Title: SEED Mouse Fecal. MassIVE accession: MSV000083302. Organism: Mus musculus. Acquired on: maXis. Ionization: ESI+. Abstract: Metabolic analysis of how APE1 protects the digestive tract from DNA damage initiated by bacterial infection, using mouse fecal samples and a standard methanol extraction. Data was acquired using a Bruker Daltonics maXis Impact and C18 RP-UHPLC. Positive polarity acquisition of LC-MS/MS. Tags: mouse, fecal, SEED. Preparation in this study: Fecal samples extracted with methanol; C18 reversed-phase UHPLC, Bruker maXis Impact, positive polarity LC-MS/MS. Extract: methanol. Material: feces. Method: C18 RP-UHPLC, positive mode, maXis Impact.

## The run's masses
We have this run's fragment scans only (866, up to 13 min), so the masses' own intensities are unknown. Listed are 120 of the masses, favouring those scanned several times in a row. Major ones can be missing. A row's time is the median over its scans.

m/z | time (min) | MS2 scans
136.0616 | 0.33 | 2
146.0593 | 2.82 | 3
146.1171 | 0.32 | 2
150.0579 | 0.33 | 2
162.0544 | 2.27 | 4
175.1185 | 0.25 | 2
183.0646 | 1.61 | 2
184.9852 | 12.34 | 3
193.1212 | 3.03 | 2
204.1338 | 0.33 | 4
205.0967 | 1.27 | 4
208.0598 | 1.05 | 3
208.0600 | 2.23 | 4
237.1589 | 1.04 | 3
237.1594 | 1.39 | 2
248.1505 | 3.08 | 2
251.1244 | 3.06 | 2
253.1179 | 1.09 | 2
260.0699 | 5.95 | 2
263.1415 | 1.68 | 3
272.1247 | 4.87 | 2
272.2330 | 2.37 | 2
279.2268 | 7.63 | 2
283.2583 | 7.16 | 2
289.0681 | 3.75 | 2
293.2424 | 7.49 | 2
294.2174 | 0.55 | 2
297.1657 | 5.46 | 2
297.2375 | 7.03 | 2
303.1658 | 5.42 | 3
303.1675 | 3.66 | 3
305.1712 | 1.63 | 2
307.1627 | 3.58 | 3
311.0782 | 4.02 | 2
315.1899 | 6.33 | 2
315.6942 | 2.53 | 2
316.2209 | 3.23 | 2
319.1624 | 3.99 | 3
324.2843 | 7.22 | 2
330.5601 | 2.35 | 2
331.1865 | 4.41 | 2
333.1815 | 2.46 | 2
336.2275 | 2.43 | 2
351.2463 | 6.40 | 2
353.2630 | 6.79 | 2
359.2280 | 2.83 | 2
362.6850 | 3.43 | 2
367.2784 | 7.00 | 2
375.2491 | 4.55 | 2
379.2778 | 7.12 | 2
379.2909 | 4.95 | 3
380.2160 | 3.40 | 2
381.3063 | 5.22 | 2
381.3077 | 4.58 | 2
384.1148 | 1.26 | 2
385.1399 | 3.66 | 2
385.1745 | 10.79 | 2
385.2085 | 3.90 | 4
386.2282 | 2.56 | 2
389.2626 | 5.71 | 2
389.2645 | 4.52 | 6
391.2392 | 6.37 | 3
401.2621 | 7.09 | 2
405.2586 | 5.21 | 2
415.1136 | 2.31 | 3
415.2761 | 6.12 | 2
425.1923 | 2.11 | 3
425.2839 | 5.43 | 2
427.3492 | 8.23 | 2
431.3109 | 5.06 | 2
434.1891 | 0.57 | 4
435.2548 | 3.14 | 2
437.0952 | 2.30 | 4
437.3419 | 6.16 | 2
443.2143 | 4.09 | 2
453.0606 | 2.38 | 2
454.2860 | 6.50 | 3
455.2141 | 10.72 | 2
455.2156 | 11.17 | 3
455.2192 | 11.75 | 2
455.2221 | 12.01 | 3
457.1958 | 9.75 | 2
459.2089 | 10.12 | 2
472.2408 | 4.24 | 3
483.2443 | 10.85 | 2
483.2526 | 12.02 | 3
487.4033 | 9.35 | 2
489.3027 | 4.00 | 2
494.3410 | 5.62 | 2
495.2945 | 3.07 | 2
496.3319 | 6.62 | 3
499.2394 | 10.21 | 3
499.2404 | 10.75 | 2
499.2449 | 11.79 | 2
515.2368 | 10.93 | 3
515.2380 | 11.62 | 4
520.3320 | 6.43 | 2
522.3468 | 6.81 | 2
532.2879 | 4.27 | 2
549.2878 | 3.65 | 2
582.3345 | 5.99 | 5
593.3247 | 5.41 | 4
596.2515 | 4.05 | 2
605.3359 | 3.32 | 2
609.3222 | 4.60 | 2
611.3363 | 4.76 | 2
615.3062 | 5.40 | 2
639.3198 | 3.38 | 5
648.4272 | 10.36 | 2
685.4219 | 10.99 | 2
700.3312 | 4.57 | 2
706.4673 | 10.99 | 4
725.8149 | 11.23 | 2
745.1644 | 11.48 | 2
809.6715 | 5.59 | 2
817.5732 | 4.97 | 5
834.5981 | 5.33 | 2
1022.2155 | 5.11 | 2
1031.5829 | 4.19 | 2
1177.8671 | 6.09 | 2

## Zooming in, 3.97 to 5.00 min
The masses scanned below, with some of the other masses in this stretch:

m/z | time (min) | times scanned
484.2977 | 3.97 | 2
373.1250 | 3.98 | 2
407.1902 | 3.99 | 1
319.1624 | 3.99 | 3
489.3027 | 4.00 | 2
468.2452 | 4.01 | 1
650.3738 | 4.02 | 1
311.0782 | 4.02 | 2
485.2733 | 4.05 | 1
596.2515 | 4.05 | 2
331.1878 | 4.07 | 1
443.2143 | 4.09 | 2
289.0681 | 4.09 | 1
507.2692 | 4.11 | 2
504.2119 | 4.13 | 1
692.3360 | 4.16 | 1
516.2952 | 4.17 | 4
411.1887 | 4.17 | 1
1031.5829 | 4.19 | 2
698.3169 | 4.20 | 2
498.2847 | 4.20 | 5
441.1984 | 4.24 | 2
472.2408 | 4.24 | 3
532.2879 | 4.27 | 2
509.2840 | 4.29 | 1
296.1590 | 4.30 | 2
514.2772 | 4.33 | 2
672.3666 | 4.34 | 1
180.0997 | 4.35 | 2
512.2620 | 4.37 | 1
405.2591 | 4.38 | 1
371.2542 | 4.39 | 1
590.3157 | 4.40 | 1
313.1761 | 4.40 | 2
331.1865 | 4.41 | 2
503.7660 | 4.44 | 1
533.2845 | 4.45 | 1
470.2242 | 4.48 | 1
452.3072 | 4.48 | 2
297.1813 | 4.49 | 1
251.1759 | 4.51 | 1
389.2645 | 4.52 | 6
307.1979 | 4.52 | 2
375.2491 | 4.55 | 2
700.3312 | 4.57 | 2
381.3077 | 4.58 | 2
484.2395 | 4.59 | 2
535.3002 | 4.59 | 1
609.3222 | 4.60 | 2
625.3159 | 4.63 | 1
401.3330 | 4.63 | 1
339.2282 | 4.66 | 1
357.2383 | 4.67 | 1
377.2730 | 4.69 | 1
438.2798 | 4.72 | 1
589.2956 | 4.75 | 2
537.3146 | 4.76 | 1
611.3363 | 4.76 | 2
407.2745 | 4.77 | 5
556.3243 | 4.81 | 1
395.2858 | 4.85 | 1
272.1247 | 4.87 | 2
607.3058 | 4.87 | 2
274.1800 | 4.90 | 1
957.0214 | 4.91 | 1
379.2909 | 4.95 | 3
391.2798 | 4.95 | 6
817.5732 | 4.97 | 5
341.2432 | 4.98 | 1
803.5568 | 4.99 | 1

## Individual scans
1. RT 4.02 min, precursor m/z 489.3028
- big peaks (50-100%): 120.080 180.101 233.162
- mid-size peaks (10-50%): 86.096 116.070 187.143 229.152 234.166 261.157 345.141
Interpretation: Ion C26H41N4O5+, likely [M+H]+ of C26H40N4O5; structure open. Class: Polypeptides.
Peak assignments: 86.096: C5H12N+ | 116.070: C5H10NO2+ | 120.080: C8H10N+ | 180.101: C10H14NO2+ | 187.143: C9H19N2O2+ | 229.152: C11H21N2O3+ | 345.141: C18H21N2O5+

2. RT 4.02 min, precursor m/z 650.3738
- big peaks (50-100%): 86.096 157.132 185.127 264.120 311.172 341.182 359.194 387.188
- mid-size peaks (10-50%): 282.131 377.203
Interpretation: Low-mass fragments fit 86.096 C5H12N+.

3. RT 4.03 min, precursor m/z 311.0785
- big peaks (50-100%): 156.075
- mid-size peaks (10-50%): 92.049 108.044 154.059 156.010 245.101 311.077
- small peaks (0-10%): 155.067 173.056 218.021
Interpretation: Composition C12H15N4O4S+; not identified further. Class: Benzene and substituted derivatives.
Peak assignments: 92.049: C6H6N+ | 108.044: C6H6NO+ | 154.059: C6H8N3O2+ | 156.010: C6H6NO2S+ | 156.075: C6H10N3O2+ | 173.056: C6H9N2O4+ | 245.101: C12H13N4O2+ | 311.077: C12H15N4O4S+ precursor

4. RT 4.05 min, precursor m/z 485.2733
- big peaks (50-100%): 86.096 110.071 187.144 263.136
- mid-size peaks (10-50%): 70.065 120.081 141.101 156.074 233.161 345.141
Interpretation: Low-mass fragments fit 86.096 C5H12N+, 70.065 C4H8N+.

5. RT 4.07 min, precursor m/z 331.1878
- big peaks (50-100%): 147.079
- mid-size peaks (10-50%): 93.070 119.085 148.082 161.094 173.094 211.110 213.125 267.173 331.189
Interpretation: Ion C20H27O4+, likely [M+H]+ of C20H26O4; structure open.
Peak assignments: 93.070: C7H9+ | 119.085: C9H11+ | 147.079: C10H11O+ | 161.094: C11H13O+ | 173.094: C12H13O+ | 211.110: C15H15O+ | 213.125: C15H17O+ | 267.173: C19H23O+ | 331.189: C20H27O4+ precursor

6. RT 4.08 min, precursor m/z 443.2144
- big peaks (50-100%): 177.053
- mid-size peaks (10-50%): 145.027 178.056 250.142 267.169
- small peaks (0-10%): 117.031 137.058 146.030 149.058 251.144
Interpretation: Composition C24H31N2O6+; not identified further. Class: Cinnamic acids and derivatives.
Peak assignments: 117.031: C8H5O+ | 137.058: C8H9O2+ | 145.027: C9H5O2+ | 149.058: C9H9O2+ | 177.053: C10H9O3+ | 250.142: C14H20NO3+ | 267.169: C14H23N2O3+

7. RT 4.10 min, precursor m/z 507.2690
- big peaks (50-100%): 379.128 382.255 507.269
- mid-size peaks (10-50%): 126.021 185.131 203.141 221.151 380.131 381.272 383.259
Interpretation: Ion formula probably C23H43N2O8S+.
Structure candidates for C23H42N2O8S [M+H]+, most likely first: C[N+](C)(C)CC(CC(=O)[O-])OC(=O)CCCCCCCC=CCCCC(=O)NCCS(=O)(=O)O (in silico), p=18% | other, p=82%
Peak assignments: 126.021: C2H8NO3S+ | 185.131: C14H17+ | 203.141: C14H19O+ | 382.255: C21H36NO5+ | 507.269: C23H43N2O8S+ precursor

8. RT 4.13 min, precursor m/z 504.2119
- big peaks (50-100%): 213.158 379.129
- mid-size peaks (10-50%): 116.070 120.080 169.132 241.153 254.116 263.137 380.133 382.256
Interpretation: Low-mass fragments fit 116.070 C5H10NO2+.

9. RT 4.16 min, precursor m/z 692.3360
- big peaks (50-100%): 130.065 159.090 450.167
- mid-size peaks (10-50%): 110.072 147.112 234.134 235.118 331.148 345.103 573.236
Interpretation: Unknown.

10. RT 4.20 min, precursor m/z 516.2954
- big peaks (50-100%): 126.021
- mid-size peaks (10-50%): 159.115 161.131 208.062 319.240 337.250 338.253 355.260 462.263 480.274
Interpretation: Ion C26H46NO7S+, likely [M+H]+ of C26H45NO7S; structure open. Class: Steroids and steroid derivatives.
Peak assignments: 126.021: C2H8NO3S+ | 159.115: C12H15+ | 161.131: C12H17+ | 319.240: C24H31+ | 337.250: C24H33O+ | 355.260: C24H35O2+ | 462.263: C26H40NO4S+ | 480.274: C26H42NO5S+

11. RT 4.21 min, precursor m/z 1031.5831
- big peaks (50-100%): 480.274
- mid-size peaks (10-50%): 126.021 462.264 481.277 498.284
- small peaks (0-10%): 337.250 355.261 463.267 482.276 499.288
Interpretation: Composition C52H91N2O14S2+; not identified further. Class: Steroids and steroid derivatives.
Peak assignments: 126.021: C2H8NO3S+

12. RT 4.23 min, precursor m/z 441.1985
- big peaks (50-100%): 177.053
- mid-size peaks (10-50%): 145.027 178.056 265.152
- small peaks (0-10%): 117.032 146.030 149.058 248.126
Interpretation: Putatively Diferuloyl putrescine (C24H28N2O6, [M+H]+): COc1cc(C=CC(=O)NCCCCNC(=O)C=Cc2ccc(O)c(OC)c2)ccc1O. Belongs to Benzenoids / Phenols.
Peak assignments: 117.032: C8H5O+ | 145.027: C9H5O2+ | 149.058: C9H9O2+ (piece *C=Cc1ccc(O)c(OC)c1) | 177.053: C10H9O3+ feruloyl acylium | 248.126: C14H18NO3+ (piece *CCCCNC(=O)C=Cc1ccc(O)c(OC)c1) | 265.152: C14H21N2O3+ (piece *NCCCCNC(=O)C=Cc1ccc(O)c(OC)c1)

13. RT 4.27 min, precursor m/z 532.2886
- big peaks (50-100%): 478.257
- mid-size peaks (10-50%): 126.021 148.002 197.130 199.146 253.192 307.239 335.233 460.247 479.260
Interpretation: Ion C26H46NO8S+, likely [M+H]+ of C26H45NO8S; structure open. Class: Steroids and steroid derivatives.
Structure candidates for C26H45NO8S [M+H]+, most likely first: CC(CC(O)C(=O)NCCS(=O)(=O)O)C1CCC2C3C(O)CC4CC(O)CCC4(C)C3CC(O)C12C, p=45% | CC(CC(O)C(=O)NCCS(=O)(=O)O)C1CC(O)C2C3C(O)CC4CC(O)CCC4(C)C3CCC12C, p=7% | other, p=48%
Peak assignments: 126.021: C2H8NO3S+ | 197.130: C15H17+ | 199.146: C15H19+ | 253.192: C19H25+ | 307.239: C23H31+ | 335.233: C24H31O+ | 460.247: C26H38NO4S+ | 478.257: C26H40NO5S+

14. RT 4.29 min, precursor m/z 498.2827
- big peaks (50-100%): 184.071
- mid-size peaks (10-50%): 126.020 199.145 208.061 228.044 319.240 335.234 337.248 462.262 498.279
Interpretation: Neutral losses: 2 H2O to 462.262.

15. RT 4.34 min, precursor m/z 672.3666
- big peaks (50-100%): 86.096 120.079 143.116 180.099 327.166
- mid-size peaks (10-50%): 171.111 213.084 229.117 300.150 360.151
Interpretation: Low-mass fragments fit 86.096 C5H12N+.

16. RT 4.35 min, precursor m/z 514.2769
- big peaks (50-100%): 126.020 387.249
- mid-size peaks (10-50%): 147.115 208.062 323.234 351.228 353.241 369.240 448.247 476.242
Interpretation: Elutes with scan 13, and the two masses fit one molecule, C26H45NO8S, as [M+H]+ there and [M+H-H2O]+ here. The ion is then C26H44NO7S+.
Structure candidates for C26H43NO7S [M+H]+, most likely first: 7-oxo-taurodeoxycholate, CC(CCC(=O)NCCS(=O)(=O)O)C1CCC2C3C(=O)CC4CC(O)CCC4(C)C3CC(O)C12C, p=49% | other, p=51%
Peak assignments: 126.020: C2H8NO3S+ | 147.115: C11H15+ | 208.062: C7H14NO4S+ | 323.234: C23H31O+ | 351.228: C24H31O2+ | 387.249: C24H35O4+ | 448.247: C25H38NO4S+

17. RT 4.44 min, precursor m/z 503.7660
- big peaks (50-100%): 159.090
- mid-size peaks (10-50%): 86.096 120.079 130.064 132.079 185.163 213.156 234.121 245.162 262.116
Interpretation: Low-mass fragments fit 86.096 C5H12N+.

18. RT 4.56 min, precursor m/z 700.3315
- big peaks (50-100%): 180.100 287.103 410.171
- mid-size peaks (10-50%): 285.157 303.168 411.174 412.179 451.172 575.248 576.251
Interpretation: Ion C35H50N5O8S+, likely [M+H]+ of C35H49N5O8S; structure open. Class: Tetrapyrroles and derivatives.
Structure candidates for C35H49N5O8S [M+H]+, most likely first: CCC1=C(C)C(Cc2[nH]c(Cc3[nH]c(CC4NC(=O)C(C)=C4CC)c(C)c3CCC(=O)O)c(CCC(=O)NCCS(=O)(=O)O)c2C)NC1=O (in silico), p=6% | CCC1=C(C)C(Cc2[nH]c(Cc3[nH]c(CC4NC(=O)C(C)=C4CC)c(C)c3CCC(=O)NCCS(=O)(=O)O)c(CCC(=O)O)c2C)NC1=O (in silico), p=5% | other, p=89%
Peak assignments: 180.100: C10H14NO2+

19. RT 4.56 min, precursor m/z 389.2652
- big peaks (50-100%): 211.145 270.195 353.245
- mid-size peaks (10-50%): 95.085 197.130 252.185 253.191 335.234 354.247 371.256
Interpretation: Composition C24H37O4+; not identified further. Class: Steroids and steroid derivatives.
Peak assignments: 95.085: C7H11+ | 197.130: C15H17+ | 211.145: C16H19+ | 253.191: C19H25+ | 335.234: C24H31O+ | 353.245: C24H33O2+ | 371.256: C24H35O3+

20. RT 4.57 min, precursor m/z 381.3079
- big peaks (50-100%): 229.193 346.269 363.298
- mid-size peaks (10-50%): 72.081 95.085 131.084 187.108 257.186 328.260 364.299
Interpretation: Ion C22H41N2O3+, likely [M+H]+ of C22H40N2O3; structure open.
Structure candidates for C22H40N2O3 [M+H]+, most likely first: CCCCCC(O)C=CC1CCC(=O)C1CCCCC(=O)NCCCCN (in silico), p=13% | other, p=87%
Peak assignments: 72.081: C4H10N+ | 95.085: C7H11+ | 131.084: C10H11+ | 187.108: C8H15N2O3+ | 257.186: C13H25N2O3+ | 328.260: C22H34NO+ | 346.269: C22H36NO2+ | 363.298: C22H39N2O2+

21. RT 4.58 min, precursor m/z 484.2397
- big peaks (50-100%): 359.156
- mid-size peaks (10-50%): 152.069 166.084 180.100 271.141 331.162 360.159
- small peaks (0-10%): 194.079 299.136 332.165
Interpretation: Ion C26H34N3O6+, likely [M+H]+ of C26H33N3O6; structure open. Class: Tetrapyrroles and derivatives.
Peak assignments: 152.069: C8H10NO2+ | 166.084: C9H12NO2+ | 180.100: C10H14NO2+ | 194.079: C10H12NO3+ | 271.141: C16H19N2O2+ | 299.136: C17H19N2O3+ | 331.162: C18H23N2O4+ | 359.156: C19H23N2O5+

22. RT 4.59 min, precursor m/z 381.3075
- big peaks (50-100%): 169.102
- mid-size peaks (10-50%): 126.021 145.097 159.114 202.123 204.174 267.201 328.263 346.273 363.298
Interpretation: Ion C22H41N2O3+, likely [M+H]+ of C22H40N2O3; structure open. This scan alone may not settle the call.
Peak assignments: 145.097: C6H13N2O2+ | 159.114: C12H15+ | 169.102: C13H13+ | 202.123: C13H16NO+ | 204.174: C14H22N+ | 328.263: C22H34NO+ | 346.273: C22H36NO2+ | 363.298: C22H39N2O2+

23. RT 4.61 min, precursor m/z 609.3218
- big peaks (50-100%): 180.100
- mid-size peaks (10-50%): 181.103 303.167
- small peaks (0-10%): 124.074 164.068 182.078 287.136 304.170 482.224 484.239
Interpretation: Ion C33H45N4O7+, likely [M+H]+ of C33H44N4O7; structure open. Class: Tetrapyrroles and derivatives.
Peak assignments: 124.074: C7H10NO+ | 484.239: C26H34N3O6+

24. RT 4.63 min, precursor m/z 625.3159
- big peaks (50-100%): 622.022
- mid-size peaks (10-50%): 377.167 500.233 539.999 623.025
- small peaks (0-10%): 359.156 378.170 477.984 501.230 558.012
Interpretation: Ion formula probably C33H45N4O8+. The call may need more than this one scan. Much of the strong signal is not assigned to this ion.

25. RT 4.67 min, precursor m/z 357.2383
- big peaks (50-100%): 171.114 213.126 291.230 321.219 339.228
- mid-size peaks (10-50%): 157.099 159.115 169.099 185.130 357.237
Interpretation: Ion formula probably C23H33O3+.
Peak assignments: 157.099: C12H13+ | 159.115: C12H15+ | 169.099: C13H13+ | 171.114: C13H15+ | 185.130: C14H17+ | 213.126: C15H17O+ | 291.230: C19H31O2+ | 321.219: C23H29O+ | 339.228: C23H31O2+ | 357.237: C23H33O3+ precursor

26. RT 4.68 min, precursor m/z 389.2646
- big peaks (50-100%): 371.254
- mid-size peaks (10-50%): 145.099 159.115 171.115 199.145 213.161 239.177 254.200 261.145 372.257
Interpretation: Level 3: related to the [M+H-2H2O]+ ion of a known compound, CC(CCCC(=O)O)C1CCC2C3C(O)CC4CC(O)CCC4(C)C3CC(O)C12C, with +O -CH2 (+1.9793 Da). (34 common, 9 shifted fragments) Ion formula C24H37O4+.
Peak assignments: 145.099: C11H13+ | 159.115: C12H15+ | 171.115: C13H15+ | 199.145: C15H19+ | 213.161: C16H21+ | 239.177: C18H23+ | 261.145: C16H21O3+ | 371.254: C24H35O3+

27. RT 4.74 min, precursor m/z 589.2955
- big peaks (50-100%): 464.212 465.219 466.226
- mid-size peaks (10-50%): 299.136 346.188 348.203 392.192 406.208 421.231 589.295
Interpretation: Ion C33H41N4O6+, likely [M+H]+ of C33H40N4O6; structure open. Class: Tetrapyrroles and derivatives.
Structure candidates for C33H40N4O6 [M+H]+, most likely first: CC=C1C(=CC2=NC(=Cc3[nH]c(CC4NC(=O)C(CC)=C4C)c(C)c3CCC(=O)O)C(CCC(=O)O)=C2C)NC(=O)C1C (in silico), p=13% | other, p=87%
Peak assignments: 346.188: C22H24N3O+ | 348.203: C22H26N3O+ | 464.212: C26H30N3O5+ | 465.219: C30H29N2O3+ | 466.226: C26H32N3O5+ | 589.295: C33H41N4O6+ precursor

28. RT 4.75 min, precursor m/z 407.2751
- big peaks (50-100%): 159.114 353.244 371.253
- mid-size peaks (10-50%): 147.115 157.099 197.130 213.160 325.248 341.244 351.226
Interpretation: Ion C24H39O5+, likely [M+H]+ of C24H38O5; structure open. Class: Steroids and steroid derivatives.
Structure candidates for C24H38O5 [M+H]+, most likely first: CC(CCC(=O)O)C1CCC2C3C(=O)C(O)C4CC(O)CCC4(C)C3CCC12C, p=5% | CC(CCC(=O)O)C1CCC2C3C(=CC(O)C12C)C1(C)CCC(O)CC1CC3O, p=4% | 3alpha,12beta-Dihydroxy-11-oxo-5beta-cholan-24-oic Acid, CC(CCC(=O)O)C1CCC2C3CCC4CC(O)CCC4(C)C3C(=O)C(O)C12C, p=4% | other, p=87%
Peak assignments: 147.115: C11H15+ | 157.099: C12H13+ | 159.114: C12H15+ | 197.130: C15H17+ | 213.160: C16H21+ | 325.248: C23H33O+ | 341.244: C23H33O2+ | 353.244: C24H33O2+ | 371.253: C24H35O3+

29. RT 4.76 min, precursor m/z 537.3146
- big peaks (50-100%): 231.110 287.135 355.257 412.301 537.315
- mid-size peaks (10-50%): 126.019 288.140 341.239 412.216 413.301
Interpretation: Ion C25H49N2O8S+, likely [M+H]+ of C25H48N2O8S; structure open. Class: Fatty Acyls. This scan alone may not settle the call.
Structure candidates for C25H48N2O8S [M+H]+, most likely first: C[N+](C)(C)CC(CC(=O)[O-])OC(=O)CCCCCCCCCCCCCCC(=O)NCCS(=O)(=O)O (in silico), p=18% | other, p=82%
Peak assignments: 126.019: C5H4NO3+ | 231.110: C13H15N2O2+ | 341.239: C18H33N2O4+ | 355.257: C19H35N2O4+ | 412.301: C23H42NO5+ | 413.301: C22H41N2O5+ | 537.315: C25H49N2O8S+ precursor

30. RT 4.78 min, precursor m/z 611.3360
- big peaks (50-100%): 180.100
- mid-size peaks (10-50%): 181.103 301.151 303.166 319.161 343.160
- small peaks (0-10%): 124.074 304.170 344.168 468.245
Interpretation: Ion C33H47N4O7+, likely [M+H]+ of C33H46N4O7; structure open. Class: Tetrapyrroles and derivatives.
Peak assignments: 124.074: C7H10NO+ | 344.168: C16H26NO7+ | 468.245: C26H34N3O5+

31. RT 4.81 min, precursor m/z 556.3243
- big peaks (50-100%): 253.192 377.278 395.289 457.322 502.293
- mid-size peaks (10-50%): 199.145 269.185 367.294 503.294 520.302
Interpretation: Ion C29H50NO7S+, likely [M+H]+ of C29H49NO7S; structure open. Class: Steroids and steroid derivatives.
Peak assignments: 199.145: C15H19+ | 253.192: C19H25+ | 367.294: C26H39O+ | 377.278: C27H37O+ | 395.289: C27H39O2+ | 502.293: C29H44NO4S+ | 520.302: C29H46NO5S+

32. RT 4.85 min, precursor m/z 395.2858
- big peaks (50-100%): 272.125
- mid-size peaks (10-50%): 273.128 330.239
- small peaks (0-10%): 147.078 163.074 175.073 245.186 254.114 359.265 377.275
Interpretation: Ion formula probably C22H39N2O4+. This scan alone may not settle the call. Much of the strong signal is not assigned to this ion.

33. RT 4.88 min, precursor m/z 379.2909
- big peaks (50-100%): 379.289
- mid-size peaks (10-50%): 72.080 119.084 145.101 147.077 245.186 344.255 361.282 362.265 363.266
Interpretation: Composition C22H39N2O3+; not identified further.
Peak assignments: 72.080: C4H10N+ | 119.084: C9H11+ | 145.101: C11H13+ | 147.077: C5H11N2O3+ | 344.255: C22H34NO2+ | 361.282: C22H37N2O2+ | 362.265: C22H36NO3+ | 363.266: C21H35N2O3+ | 379.289: C22H39N2O3+ precursor

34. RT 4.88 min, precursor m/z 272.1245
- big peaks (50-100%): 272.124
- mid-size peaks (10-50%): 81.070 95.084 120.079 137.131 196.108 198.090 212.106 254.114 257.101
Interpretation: Ion C16H18NO3+, likely [M+H]+ of C16H17NO3; structure open. This scan alone may not settle the call.
Peak assignments: 81.070: C6H9+ | 95.084: C7H11+ | 120.079: C8H10N+ | 198.090: C13H12NO+ | 212.106: C14H14NO+ | 254.114: C16H16NO2+ | 272.124: C16H18NO3+ precursor

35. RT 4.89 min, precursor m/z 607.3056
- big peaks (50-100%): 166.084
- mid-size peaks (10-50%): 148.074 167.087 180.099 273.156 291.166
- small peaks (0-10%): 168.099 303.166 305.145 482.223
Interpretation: Ion C33H43N4O7+, likely [M+H]+ of C33H42N4O7; structure open. Class: Tetrapyrroles and derivatives.
Peak assignments: 482.223: C26H32N3O6+

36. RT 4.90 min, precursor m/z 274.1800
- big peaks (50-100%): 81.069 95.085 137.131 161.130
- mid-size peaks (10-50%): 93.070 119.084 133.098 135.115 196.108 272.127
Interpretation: Ion formula probably C14H28NO2S+.
Peak assignments: 81.069: C6H9+ | 93.070: C7H9+ | 95.085: C7H11+ | 119.084: C9H11+ | 135.115: C10H15+ | 137.131: C10H17+ | 161.130: C12H17+

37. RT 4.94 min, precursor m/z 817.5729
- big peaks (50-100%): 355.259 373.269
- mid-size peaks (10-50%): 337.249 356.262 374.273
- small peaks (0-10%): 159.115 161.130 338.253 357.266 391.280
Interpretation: Ion formula probably C48H81O10+.
Peak assignments: 159.115: C12H15+ | 337.249: C24H33O+ | 355.259: C24H35O2+ | 373.269: C24H37O3+

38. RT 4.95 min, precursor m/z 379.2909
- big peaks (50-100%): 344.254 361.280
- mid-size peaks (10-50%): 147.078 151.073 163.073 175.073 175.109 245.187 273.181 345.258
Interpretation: Ion C22H39N2O3+, likely [M+H]+ of C22H38N2O3; structure open.
Peak assignments: 147.078: C10H11O+ | 151.073: C9H11O2+ | 163.073: C10H11O2+ | 175.073: C11H11O2+ | 344.254: C22H34NO2+ | 361.280: C22H37N2O2+

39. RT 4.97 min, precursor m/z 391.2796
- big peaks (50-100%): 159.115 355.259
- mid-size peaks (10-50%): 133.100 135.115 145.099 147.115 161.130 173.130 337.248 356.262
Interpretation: Ion C24H39O4+, likely [M+H]+ of C24H38O4; structure open. Class: Steroids and steroid derivatives. This scan alone may not settle the call.
Structure candidates, most likely first: CC(CCC(=O)O)C1CCC2C3CC(=O)C4CC(O)CCC4(C)C3CCC12C as [M+H]+, p=14% | 3beta,7beta-Dihydroxychol-5-en-24-oic Acid, CC(CCC(=O)O)C1CCC2C3C(O)C=C4CC(O)CCC4(C)C3CCC12C as [M+H]+, p=6% | Muricholic acid, CC(CCC(=O)O)C1CCC2C3C(O)C(O)C4CC(O)CCC4(C)C3CCC12C as [M+H-H2O]+, p=4% | 12alpha-hydroxy-3-oxo-5beta-cholan-24-oate, CC(CCC(=O)O)C1CCC2C3CCC4CC(=O)CCC4(C)C3CC(O)C12C as [M+H]+, p=3% | other, p=73%
Peak assignments: 133.100: C10H13+ | 135.115: C10H15+ | 145.099: C11H13+ | 147.115: C11H15+ | 159.115: C12H15+ | 161.130: C12H17+ | 173.130: C13H17+ | 337.248: C24H33O+ | 355.259: C24H35O2+

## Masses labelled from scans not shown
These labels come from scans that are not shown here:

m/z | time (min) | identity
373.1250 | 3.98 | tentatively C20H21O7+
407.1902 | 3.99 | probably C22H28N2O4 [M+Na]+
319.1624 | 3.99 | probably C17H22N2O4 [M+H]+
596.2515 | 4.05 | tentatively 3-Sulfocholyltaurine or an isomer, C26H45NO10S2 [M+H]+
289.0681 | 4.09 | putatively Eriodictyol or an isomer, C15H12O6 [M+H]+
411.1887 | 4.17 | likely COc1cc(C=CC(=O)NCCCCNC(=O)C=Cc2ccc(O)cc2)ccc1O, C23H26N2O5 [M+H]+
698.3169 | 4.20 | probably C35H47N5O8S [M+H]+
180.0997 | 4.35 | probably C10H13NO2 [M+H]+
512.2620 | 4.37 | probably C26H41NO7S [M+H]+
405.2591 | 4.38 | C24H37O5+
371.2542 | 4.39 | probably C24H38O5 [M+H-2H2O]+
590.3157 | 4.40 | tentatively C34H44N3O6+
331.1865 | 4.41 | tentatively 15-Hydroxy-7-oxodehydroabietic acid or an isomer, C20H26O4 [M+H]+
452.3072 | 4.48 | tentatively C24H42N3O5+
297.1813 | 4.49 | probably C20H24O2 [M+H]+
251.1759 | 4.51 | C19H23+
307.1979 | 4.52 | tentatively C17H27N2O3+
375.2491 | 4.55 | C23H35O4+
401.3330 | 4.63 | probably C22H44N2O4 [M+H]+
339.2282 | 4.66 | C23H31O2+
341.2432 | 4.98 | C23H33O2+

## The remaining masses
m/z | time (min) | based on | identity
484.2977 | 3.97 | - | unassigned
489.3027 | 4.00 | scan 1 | probably C26H40N4O5 [M+H]+
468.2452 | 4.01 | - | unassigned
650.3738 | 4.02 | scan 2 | unassigned
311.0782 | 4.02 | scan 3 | C12H15N4O4S+
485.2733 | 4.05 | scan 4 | unassigned
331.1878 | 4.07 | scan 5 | probably C20H26O4 [M+H]+
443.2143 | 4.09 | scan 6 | C24H31N2O6+
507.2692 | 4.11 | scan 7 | tentatively C23H43N2O8S+
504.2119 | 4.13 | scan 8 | unassigned
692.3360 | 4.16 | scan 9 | unassigned
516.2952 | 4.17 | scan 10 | probably C26H45NO7S [M+H]+
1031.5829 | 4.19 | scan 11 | C52H91N2O14S2+
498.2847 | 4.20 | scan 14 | unassigned
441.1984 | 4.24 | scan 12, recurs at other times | putatively Diferuloyl putrescine, C24H28N2O6 [M+H]+ (perhaps background, or a peak's tail)
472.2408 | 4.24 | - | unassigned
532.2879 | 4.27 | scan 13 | probably C26H45NO8S [M+H]+
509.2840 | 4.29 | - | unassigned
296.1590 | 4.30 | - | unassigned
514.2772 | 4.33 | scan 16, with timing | probably [M+H-H2O]+ of the molecule that gives 532.2879 (C26H45NO8S)
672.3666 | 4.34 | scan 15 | unassigned
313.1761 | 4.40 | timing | probably [M+H-H2O]+ of the molecule that gives 331.1865 (tentatively 15-Hydroxy-7-oxodehydroabietic acid or an isomer)
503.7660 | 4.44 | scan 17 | unassigned
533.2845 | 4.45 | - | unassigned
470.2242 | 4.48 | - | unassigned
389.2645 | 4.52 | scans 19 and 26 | C24H37O4+
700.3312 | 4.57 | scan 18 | probably C35H49N5O8S [M+H]+
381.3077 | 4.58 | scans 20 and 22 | probably C22H40N2O3 [M+H]+
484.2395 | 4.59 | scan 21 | probably C26H33N3O6 [M+H]+
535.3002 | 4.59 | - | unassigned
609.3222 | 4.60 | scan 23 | probably C33H44N4O7 [M+H]+
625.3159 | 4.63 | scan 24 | tentatively C33H45N4O8+ (the spectrum may be mixed)
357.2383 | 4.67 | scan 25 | tentatively C23H33O3+
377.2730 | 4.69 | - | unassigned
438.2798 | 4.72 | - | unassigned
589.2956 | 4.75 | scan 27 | probably C33H40N4O6 [M+H]+
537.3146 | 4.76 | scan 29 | probably C25H48N2O8S [M+H]+
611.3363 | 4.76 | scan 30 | probably C33H46N4O7 [M+H]+
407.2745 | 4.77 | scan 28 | probably C24H38O5 [M+H]+
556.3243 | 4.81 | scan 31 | probably C29H49NO7S [M+H]+
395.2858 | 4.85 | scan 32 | tentatively C22H39N2O4+ (the spectrum may be mixed)
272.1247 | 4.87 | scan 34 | probably C16H17NO3 [M+H]+
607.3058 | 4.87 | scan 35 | probably C33H42N4O7 [M+H]+
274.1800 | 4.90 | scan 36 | tentatively C14H28NO2S+
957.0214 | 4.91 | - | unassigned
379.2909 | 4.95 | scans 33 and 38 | probably C22H38N2O3 [M+H]+
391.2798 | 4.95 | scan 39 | probably C24H38O4 [M+H]+
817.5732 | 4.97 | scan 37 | tentatively C48H81O10+
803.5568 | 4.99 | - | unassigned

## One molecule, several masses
- At 4.27 min, 2 masses probably come from one molecule, C26H45NO8S: 532.2879 [M+H]+ and 514.2772 [M+H-H2O]+.
- At 4.41 min, 2 masses probably come from one molecule, tentatively 15-Hydroxy-7-oxodehydroabietic acid or an isomer (C20H26O4): 331.1865 [M+H]+ and 313.1761 [M+H-H2O]+.